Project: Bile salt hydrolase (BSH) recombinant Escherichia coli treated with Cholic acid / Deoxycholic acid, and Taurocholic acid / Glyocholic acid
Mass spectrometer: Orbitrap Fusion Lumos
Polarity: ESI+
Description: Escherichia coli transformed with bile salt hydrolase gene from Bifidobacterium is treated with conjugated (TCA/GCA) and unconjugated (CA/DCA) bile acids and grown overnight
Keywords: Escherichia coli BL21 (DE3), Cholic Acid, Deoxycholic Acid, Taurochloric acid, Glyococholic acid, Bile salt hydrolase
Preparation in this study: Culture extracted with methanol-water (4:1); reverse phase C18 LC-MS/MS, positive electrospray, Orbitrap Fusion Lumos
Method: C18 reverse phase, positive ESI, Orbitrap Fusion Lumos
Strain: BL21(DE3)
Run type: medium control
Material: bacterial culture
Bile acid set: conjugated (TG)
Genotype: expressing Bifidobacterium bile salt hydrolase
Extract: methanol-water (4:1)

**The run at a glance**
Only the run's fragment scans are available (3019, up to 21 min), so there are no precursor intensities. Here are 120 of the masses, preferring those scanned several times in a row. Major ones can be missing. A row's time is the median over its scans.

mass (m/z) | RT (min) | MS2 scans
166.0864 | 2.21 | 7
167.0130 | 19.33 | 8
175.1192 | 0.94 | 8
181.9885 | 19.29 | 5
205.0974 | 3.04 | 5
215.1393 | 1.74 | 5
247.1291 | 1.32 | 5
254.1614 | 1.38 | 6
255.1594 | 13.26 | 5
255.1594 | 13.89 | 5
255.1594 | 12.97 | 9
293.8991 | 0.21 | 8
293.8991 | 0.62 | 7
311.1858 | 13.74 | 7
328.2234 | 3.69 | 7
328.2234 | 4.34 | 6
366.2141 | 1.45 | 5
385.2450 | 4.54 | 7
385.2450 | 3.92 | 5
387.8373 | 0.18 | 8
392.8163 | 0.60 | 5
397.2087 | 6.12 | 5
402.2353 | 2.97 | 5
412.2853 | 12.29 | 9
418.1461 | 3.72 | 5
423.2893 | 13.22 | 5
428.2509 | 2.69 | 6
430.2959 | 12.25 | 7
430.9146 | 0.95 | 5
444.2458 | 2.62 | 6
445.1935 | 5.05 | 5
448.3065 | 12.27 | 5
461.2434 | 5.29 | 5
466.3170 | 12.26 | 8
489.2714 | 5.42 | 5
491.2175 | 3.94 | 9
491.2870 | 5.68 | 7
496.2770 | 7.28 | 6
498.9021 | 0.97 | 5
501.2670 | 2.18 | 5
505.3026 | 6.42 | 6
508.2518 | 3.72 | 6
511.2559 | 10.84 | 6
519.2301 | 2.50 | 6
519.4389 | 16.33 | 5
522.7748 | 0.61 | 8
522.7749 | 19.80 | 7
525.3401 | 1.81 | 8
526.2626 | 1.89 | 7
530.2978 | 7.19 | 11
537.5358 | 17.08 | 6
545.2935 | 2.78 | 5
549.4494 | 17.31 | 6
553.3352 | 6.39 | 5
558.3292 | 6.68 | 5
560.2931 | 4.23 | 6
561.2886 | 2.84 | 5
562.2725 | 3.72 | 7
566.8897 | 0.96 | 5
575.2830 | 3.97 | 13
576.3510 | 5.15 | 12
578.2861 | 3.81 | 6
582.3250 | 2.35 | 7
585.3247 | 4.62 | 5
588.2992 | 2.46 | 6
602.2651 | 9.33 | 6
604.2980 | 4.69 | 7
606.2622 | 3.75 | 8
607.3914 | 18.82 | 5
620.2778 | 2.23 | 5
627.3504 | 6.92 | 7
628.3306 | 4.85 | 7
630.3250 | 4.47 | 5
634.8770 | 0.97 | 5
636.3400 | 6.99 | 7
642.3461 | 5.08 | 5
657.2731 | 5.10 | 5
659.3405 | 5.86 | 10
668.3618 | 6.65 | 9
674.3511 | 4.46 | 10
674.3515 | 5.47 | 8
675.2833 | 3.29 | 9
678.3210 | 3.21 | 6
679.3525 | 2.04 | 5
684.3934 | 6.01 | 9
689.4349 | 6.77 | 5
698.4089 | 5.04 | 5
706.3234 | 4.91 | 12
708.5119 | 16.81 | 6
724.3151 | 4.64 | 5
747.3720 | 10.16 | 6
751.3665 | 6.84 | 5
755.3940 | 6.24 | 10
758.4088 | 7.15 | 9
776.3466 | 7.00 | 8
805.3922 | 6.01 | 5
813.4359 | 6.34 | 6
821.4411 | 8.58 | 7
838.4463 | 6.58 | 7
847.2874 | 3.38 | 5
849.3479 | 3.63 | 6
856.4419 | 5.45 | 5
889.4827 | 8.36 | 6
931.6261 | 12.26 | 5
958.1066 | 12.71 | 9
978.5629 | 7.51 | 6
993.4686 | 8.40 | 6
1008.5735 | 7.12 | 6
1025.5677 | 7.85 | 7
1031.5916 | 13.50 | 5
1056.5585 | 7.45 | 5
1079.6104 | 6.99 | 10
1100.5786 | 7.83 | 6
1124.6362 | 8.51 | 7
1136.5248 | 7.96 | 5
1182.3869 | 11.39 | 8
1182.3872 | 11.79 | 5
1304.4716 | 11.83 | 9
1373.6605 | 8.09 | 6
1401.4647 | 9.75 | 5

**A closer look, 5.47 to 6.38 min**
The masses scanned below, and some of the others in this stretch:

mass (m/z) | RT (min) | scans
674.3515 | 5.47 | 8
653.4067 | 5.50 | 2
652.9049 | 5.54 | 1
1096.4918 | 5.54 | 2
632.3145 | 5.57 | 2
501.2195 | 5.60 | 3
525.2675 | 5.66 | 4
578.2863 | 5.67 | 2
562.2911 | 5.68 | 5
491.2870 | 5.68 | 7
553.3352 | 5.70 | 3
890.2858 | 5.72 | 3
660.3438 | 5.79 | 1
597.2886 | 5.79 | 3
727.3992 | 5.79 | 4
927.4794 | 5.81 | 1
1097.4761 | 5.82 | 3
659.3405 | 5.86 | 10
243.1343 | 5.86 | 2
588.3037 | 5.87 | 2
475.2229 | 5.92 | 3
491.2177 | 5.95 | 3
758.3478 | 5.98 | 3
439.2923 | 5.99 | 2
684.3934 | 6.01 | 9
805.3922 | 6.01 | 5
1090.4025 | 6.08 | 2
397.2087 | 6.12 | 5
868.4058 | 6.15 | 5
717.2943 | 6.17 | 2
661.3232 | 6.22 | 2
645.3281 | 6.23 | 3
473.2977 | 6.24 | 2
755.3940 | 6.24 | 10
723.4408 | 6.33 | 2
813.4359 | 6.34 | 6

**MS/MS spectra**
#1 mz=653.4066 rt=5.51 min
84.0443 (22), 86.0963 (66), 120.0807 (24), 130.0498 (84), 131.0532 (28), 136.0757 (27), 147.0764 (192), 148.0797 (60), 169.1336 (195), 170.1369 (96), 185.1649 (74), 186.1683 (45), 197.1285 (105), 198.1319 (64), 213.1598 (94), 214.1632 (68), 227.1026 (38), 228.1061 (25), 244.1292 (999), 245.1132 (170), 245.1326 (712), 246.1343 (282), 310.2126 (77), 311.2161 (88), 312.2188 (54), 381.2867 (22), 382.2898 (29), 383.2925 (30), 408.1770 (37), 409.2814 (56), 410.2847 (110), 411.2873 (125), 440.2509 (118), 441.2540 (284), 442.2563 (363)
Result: Fragments with one fitting formula: 169.1336 C9H17N2O+, 147.0764 C5H11N2O3+, 130.0498 C5H8NO3+, 86.0963 C5H12N+.

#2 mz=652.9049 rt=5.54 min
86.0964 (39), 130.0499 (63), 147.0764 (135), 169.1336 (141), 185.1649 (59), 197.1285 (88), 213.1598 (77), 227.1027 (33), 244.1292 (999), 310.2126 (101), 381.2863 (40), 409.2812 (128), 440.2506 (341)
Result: Fragments with one fitting formula: 169.1336 C9H17N2O+, 147.0764 C5H11N2O3+, 130.0499 C5H8NO3+.

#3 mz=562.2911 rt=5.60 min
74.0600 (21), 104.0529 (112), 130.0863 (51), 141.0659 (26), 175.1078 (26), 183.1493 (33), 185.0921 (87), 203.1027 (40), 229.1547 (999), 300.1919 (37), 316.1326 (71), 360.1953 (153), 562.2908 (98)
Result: Ion C24H44N5O8S+, likely [M+H]+ of C24H43N5O8S; structure open. Confidence 0.89.
Peaks: 562.2908 = C24H44N5O8S+ (precursor); 360.1953 = C16H30N3O4S+; 316.1326 = C13H22N3O4S+; 229.1547 = C11H21N2O3+; 203.1027 = C8H15N2O4+; 185.0921 = C8H13N2O3+; 130.0863 = C6H12NO2+; 104.0529 = C4H10NS+

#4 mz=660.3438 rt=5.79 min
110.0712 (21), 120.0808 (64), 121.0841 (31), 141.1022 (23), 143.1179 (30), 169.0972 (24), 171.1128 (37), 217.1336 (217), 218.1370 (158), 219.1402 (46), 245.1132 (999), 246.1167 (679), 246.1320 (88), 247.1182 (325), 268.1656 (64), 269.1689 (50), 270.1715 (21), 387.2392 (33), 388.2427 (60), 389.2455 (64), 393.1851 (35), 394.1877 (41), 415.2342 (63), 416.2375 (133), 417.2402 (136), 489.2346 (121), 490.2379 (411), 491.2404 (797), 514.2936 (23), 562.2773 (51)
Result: Ion C32H47N6O9+, likely [M+H]+ of C32H46N6O9; structure open. Confidence 0.84. Class: Carboxylic acids and derivatives. The selected precursor is its M+1 isotope peak.

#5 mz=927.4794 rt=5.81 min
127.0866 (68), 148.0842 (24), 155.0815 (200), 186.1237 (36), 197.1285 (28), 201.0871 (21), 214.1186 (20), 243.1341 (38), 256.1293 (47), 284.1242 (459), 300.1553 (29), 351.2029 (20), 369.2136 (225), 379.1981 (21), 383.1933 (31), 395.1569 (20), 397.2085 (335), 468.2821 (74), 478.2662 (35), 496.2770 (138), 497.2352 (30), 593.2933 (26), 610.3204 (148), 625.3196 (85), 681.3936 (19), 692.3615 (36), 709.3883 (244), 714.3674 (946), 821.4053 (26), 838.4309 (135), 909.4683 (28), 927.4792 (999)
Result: Best ion formula, uncertain: C40H67N10O15+. Confidence 0.65.
Peaks: 927.4792 = C40H67N10O15+ (precursor); 838.4309 = C37H60N9O13+ (loss of C3H7NO2); 625.3196 = C28H45N6O10+; 284.1242 = C12H18N3O5+; 256.1293 = C11H18N3O4+; 243.1341 = C11H19N2O4+; 155.0815 = C7H11N2O2+; 127.0866 = C6H11N2O+

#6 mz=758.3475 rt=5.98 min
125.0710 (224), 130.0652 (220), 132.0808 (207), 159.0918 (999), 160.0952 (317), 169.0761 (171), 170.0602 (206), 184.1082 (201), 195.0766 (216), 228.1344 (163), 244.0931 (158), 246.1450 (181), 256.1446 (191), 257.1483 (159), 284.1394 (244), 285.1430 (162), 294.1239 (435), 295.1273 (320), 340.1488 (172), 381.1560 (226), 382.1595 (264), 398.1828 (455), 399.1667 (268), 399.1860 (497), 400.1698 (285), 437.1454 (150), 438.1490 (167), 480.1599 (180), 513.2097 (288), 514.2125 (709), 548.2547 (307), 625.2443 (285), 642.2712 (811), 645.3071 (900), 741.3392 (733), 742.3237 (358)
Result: Ion C34H48N9O11+, likely [M+H]+ of C34H47N9O11; structure open. Confidence 0.92. Class: Polypeptides. A better scan would help confirm this.
Peaks: 645.3071 = C25H43N9O11+•; 625.2443 = C24H35N9O11+•; 514.2125 = C19H30N8O9+•; 513.2097 = C24H29N6O7+; 340.1488 = C13H20N6O5+•; 295.1273 = C12H17N5O4+•; 294.1239 = C17H16N3O2+; 285.1430 = C11H19N5O4+•; 284.1394 = C16H18N3O2+; 257.1483 = C10H19N5O3+•; 256.1446 = C15H18N3O+; 246.1450 = C10H20N3O4+; 228.1344 = C10H18N3O3+; 195.0766 = C9H11N2O3+; 184.1082 = C8H14N3O2+; 170.0602 = C11H8NO+; 169.0761 = C11H9N2+; 159.0918 = C10H11N2+; 132.0808 = C9H10N+; 130.0652 = C9H8N+; 125.0710 = C6H9N2O+
Possible structures for C34H47N9O11 [M+H]+ (probability): CC(C)C(NC(=O)C(CCC(N)=O)NC(=O)C(CC(=O)O)NC(=O)C(Cc1c[nH]c2ccccc12)NC(=O)C1CCCN1C(=O)C(N)CC(N)=O)C(=O)O (in silico) 19%; none of these 81%

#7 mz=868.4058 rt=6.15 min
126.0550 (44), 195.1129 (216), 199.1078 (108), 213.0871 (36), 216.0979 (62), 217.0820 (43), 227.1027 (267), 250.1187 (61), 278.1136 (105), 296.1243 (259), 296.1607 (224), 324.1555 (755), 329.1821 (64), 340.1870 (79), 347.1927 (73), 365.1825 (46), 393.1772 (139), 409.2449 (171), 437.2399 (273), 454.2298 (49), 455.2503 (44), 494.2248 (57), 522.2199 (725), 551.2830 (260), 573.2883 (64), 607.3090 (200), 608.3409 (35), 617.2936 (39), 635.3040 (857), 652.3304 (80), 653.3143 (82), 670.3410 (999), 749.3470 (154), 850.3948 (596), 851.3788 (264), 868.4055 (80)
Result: Best ion formula, uncertain: C37H58N9O15+. Confidence 0.79.
Peaks: 868.4055 = C37H58N9O15+ (precursor); 851.3788 = C37H55N8O15+ (loss of NH3); 850.3948 = C37H56N9O14+ (loss of H2O); 749.3470 = C33H49N8O12+ (loss of C4H9NO3); 635.3040 = C29H43N6O10+; 607.3090 = C28H43N6O9+; 573.2883 = C24H41N6O10+; 551.2830 = C25H39N6O8+; 522.2199 = C23H32N5O9+; 329.1821 = C14H25N4O5+; 324.1555 = C15H22N3O5+; 296.1607 = C14H22N3O4+; 296.1243 = C13H18N3O5+; 278.1136 = C13H16N3O4+; 250.1187 = C12H16N3O3+; 227.1027 = C10H15N2O4+; 217.0820 = C8H13N2O5+; 216.0979 = C8H14N3O4+; 199.1078 = C9H15N2O3+; 195.1129 = C10H15N2O2+; 126.0550 = C6H8NO2+

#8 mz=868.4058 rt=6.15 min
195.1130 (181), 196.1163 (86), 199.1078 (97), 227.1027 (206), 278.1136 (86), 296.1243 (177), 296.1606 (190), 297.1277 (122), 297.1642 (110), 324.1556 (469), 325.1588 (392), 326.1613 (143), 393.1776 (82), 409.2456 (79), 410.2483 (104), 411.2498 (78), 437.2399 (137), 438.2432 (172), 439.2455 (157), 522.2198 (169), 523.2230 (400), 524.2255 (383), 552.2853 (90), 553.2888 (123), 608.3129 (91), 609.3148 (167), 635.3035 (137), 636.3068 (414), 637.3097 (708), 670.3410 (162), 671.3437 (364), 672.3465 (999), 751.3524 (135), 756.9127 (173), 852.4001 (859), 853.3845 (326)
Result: Best ion formula, uncertain: C37H58N9O15+. A better scan would help confirm this. Confidence 0.77.
Peaks: 609.3148 = C30H41N8O6+; 608.3129 = C25H46N5O12+; 553.2888 = C27H37N8O5+; 522.2198 = C23H32N5O9+; 439.2455 = C23H31N6O3+; 410.2483 = C29H32NO+; 325.1588 = C24H21O+; 324.1556 = C15H22N3O5+; 297.1277 = C22H17O+; 296.1606 = C14H22N3O4+; 296.1243 = C13H18N3O5+; 278.1136 = C13H16N3O4+; 227.1027 = C10H15N2O4+; 199.1078 = C9H15N2O3+; 195.1130 = C10H15N2O2+

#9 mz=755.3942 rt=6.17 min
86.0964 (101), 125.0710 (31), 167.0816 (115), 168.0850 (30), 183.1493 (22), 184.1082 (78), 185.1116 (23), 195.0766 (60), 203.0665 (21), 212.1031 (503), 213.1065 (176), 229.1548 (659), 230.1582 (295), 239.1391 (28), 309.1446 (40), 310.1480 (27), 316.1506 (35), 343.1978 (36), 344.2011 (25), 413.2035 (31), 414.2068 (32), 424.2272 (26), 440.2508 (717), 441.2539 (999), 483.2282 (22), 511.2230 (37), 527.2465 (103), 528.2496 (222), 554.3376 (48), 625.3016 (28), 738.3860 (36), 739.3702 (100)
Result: Ion C33H55N8O12+, likely [M+H]+ of C33H54N8O12; structure open. Confidence 0.88.
Peaks: 527.2465 = C22H35N6O9+; 440.2508 = C20H34N5O6+; 229.1548 = C11H21N2O3+; 212.1031 = C9H14N3O3+; 195.0766 = C9H11N2O3+; 184.1082 = C8H14N3O2+; 167.0816 = C8H11N2O2+; 86.0964 = C5H12N+

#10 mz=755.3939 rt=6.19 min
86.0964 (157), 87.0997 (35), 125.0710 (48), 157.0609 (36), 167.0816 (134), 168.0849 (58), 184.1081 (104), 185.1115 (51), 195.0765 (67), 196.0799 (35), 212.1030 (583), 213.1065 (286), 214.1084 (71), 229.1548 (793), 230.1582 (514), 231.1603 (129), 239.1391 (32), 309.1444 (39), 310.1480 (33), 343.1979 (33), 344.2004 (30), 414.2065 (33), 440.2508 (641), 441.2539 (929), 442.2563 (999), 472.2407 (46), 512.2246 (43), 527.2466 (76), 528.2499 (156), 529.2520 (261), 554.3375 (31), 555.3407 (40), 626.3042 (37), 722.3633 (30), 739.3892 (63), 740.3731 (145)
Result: Ion C33H55N8O12+, likely [M+H]+ of C33H54N8O12; structure open. Confidence 0.84.
Peaks: 555.3407 = C28H43N8O4+; 528.2499 = C19H38N5O12+; 527.2466 = C22H35N6O9+; 512.2246 = C23H34N3O10+; 472.2407 = C20H34N5O8+; 442.2563 = C22H32N7O3+; 440.2508 = C20H34N5O6+; 229.1548 = C11H21N2O3+; 212.1030 = C9H14N3O3+; 195.0765 = C9H11N2O3+; 184.1081 = C8H14N3O2+; 167.0816 = C8H11N2O2+; 125.0710 = C6H9N2O+; 86.0964 = C5H12N+

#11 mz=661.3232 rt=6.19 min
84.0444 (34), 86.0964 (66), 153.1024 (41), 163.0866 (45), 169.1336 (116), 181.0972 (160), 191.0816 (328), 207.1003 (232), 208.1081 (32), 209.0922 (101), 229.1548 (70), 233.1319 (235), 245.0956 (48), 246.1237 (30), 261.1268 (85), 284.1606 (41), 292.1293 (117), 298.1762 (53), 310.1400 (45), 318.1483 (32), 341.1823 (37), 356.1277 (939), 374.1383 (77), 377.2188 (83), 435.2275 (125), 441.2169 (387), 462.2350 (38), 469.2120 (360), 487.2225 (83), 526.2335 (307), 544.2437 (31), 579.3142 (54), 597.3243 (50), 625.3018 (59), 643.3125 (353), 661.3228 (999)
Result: Mass differences fit H2O to 643.3125. Fragments with one fitting formula: 169.1336 C9H17N2O+, 86.0964 C5H12N+. Tentative formulas, best first: C36H45N4O8+ 0.15.

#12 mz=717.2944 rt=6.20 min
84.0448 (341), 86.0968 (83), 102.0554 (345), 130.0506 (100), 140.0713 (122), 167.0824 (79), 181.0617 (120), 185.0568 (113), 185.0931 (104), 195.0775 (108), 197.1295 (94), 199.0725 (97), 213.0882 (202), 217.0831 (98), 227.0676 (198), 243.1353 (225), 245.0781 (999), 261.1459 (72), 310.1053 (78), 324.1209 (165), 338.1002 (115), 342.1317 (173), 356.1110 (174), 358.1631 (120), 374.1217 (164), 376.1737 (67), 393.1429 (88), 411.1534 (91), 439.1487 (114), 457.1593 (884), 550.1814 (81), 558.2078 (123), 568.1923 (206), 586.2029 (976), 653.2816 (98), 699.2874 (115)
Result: Ion C29H45N6O15+, likely [M+H]+ of C29H44N6O15; structure open. Confidence 0.87.
Peaks: 586.2029 = C28H32N3O11+; 568.1923 = C28H30N3O10+; 558.2078 = C27H32N3O10+; 261.1459 = C12H17N6O+; 245.0781 = C10H9N6O2+; 243.1353 = C12H15N6+; 227.0676 = C10H7N6O+; 217.0831 = C9H9N6O+; 213.0882 = C10H9N6+; 199.0725 = C9H7N6+; 185.0568 = C8H5N6+; 167.0824 = C8H11N2O2+; 140.0713 = C7H10NO2+; 130.0506 = C5H8NO3+; 102.0554 = C4H8NO2+; 86.0968 = C5H12N+; 84.0448 = C4H6NO+

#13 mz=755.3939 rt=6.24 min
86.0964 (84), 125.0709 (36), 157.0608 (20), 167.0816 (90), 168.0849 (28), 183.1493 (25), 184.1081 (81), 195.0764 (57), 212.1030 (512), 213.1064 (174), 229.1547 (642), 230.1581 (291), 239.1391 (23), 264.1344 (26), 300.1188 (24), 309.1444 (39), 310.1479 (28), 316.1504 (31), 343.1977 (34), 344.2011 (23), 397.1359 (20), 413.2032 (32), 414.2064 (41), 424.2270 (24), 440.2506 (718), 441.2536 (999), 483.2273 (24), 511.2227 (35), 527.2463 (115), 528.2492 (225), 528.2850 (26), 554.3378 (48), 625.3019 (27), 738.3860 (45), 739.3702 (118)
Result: Ion C33H55N8O12+, likely [M+H]+ of C33H54N8O12; structure open. Confidence 0.88.
Peaks: 528.2492 = C17H36N8O11+•; 527.2463 = C22H35N6O9+; 440.2506 = C20H34N5O6+; 414.2064 = C27H28NO3+; 229.1547 = C11H21N2O3+; 212.1030 = C9H14N3O3+; 195.0764 = C9H11N2O3+; 184.1081 = C8H14N3O2+; 167.0816 = C8H11N2O2+; 86.0964 = C5H12N+

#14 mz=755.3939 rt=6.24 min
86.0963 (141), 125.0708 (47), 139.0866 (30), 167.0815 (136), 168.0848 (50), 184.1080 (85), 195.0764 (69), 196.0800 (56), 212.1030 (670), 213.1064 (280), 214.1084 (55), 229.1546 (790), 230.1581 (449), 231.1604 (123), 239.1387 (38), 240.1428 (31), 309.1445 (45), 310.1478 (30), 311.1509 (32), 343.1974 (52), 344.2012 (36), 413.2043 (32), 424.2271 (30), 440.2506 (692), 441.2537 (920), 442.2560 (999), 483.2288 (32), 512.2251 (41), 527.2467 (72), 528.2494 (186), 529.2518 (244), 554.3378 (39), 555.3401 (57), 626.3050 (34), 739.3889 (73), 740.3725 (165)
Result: Best ion formula, uncertain: C33H55N8O12+. Confidence 0.56.
Peaks: 528.2494 = C17H36N8O11+•; 527.2467 = C22H35N6O9+; 442.2560 = C22H32N7O3+; 440.2506 = C20H34N5O6+; 343.1974 = C15H27N4O5+; 309.1445 = C15H21N2O5+; 229.1546 = C11H21N2O3+; 212.1030 = C9H14N3O3+; 195.0764 = C9H11N2O3+; 184.1080 = C8H14N3O2+; 167.0815 = C8H11N2O2+; 125.0708 = C6H9N2O+; 86.0963 = C5H12N+

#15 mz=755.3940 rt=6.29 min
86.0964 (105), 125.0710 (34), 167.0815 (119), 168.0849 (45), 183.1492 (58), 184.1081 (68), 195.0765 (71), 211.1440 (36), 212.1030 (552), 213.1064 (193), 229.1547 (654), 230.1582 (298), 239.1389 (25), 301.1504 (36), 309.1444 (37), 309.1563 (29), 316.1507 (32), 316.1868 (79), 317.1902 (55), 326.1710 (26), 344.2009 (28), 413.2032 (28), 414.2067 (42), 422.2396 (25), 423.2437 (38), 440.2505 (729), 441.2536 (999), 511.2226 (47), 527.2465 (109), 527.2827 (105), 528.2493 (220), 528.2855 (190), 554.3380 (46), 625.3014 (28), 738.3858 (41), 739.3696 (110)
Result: Ion C33H55N8O12+, likely [M+H]+ of C33H54N8O12; structure open. Confidence 0.87.
Peaks: 528.2493 = C17H36N8O11+•; 527.2827 = C23H39N6O8+; 527.2465 = C22H35N6O9+; 440.2505 = C20H34N5O6+; 414.2067 = C27H28NO3+; 317.1902 = C23H25O+; 316.1868 = C14H26N3O5+; 229.1547 = C11H21N2O3+; 212.1030 = C9H14N3O3+; 195.0765 = C9H11N2O3+; 184.1081 = C8H14N3O2+; 183.1492 = C10H19N2O+; 167.0815 = C8H11N2O2+; 86.0964 = C5H12N+

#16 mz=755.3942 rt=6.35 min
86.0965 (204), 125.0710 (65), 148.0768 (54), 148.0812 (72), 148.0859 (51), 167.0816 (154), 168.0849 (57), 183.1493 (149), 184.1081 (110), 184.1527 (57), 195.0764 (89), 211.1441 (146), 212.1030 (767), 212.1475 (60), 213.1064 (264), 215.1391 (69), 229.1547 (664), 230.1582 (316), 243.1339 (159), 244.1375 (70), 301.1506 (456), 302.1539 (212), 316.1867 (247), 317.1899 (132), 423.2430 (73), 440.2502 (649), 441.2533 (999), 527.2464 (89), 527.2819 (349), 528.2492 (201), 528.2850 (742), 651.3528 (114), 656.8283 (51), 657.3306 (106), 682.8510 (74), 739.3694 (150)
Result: Ion C33H55N8O12+, likely [M+H]+ of C33H54N8O12; structure open. A better scan would help confirm this. Confidence 0.82.
Peaks: 528.2492 = C17H36N8O11+•; 527.2464 = C22H35N6O9+; 316.1867 = C14H26N3O5+; 301.1506 = C12H21N4O5+; 243.1339 = C11H19N2O4+; 229.1547 = C11H21N2O3+; 215.1391 = C10H19N2O3+; 212.1030 = C9H14N3O3+; 211.1441 = C11H19N2O2+; 195.0764 = C9H11N2O3+; 184.1081 = C8H14N3O2+; 183.1493 = C10H19N2O+; 167.0816 = C8H11N2O2+; 125.0710 = C6H9N2O+; 86.0965 = C5H12N+

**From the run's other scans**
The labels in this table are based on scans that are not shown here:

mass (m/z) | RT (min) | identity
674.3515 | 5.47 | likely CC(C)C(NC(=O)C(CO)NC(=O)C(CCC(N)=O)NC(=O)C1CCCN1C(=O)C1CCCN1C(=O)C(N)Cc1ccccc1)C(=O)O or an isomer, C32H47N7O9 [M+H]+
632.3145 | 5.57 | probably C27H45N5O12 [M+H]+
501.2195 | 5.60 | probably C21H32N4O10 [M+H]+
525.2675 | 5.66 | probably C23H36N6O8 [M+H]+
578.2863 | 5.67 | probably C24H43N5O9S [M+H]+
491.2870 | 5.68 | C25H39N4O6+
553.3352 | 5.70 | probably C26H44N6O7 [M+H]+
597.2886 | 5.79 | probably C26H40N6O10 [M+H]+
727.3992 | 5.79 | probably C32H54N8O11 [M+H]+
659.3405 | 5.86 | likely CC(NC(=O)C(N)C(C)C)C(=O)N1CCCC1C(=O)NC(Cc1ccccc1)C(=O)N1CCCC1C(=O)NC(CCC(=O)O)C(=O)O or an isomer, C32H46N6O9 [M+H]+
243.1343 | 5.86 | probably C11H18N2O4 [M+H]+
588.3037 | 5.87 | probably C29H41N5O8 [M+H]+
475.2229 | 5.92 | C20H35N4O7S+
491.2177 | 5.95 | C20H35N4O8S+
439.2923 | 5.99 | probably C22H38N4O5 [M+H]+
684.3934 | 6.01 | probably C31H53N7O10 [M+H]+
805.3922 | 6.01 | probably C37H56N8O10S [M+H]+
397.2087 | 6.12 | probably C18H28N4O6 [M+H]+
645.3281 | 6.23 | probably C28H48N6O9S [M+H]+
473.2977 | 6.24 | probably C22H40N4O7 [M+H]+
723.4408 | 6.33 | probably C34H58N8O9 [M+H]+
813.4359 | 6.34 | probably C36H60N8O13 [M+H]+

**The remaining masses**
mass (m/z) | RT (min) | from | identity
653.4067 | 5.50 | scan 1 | unassigned
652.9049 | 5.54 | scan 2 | unassigned
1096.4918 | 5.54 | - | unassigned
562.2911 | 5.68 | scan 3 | probably C24H43N5O8S [M+H]+
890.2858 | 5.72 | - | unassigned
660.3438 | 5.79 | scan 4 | perhaps an isotope peak of C32H47N6O9+
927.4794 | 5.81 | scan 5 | tentatively C40H67N10O15+
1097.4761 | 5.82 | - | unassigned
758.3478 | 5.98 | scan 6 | probably C34H47N9O11 [M+H]+
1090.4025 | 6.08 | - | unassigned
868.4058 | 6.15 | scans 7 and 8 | tentatively C37H58N9O15+
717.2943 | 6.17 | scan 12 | probably C29H44N6O15 [M+H]+
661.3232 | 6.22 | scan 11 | unassigned
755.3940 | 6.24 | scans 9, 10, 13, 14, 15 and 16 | probably C33H54N8O12 [M+H]+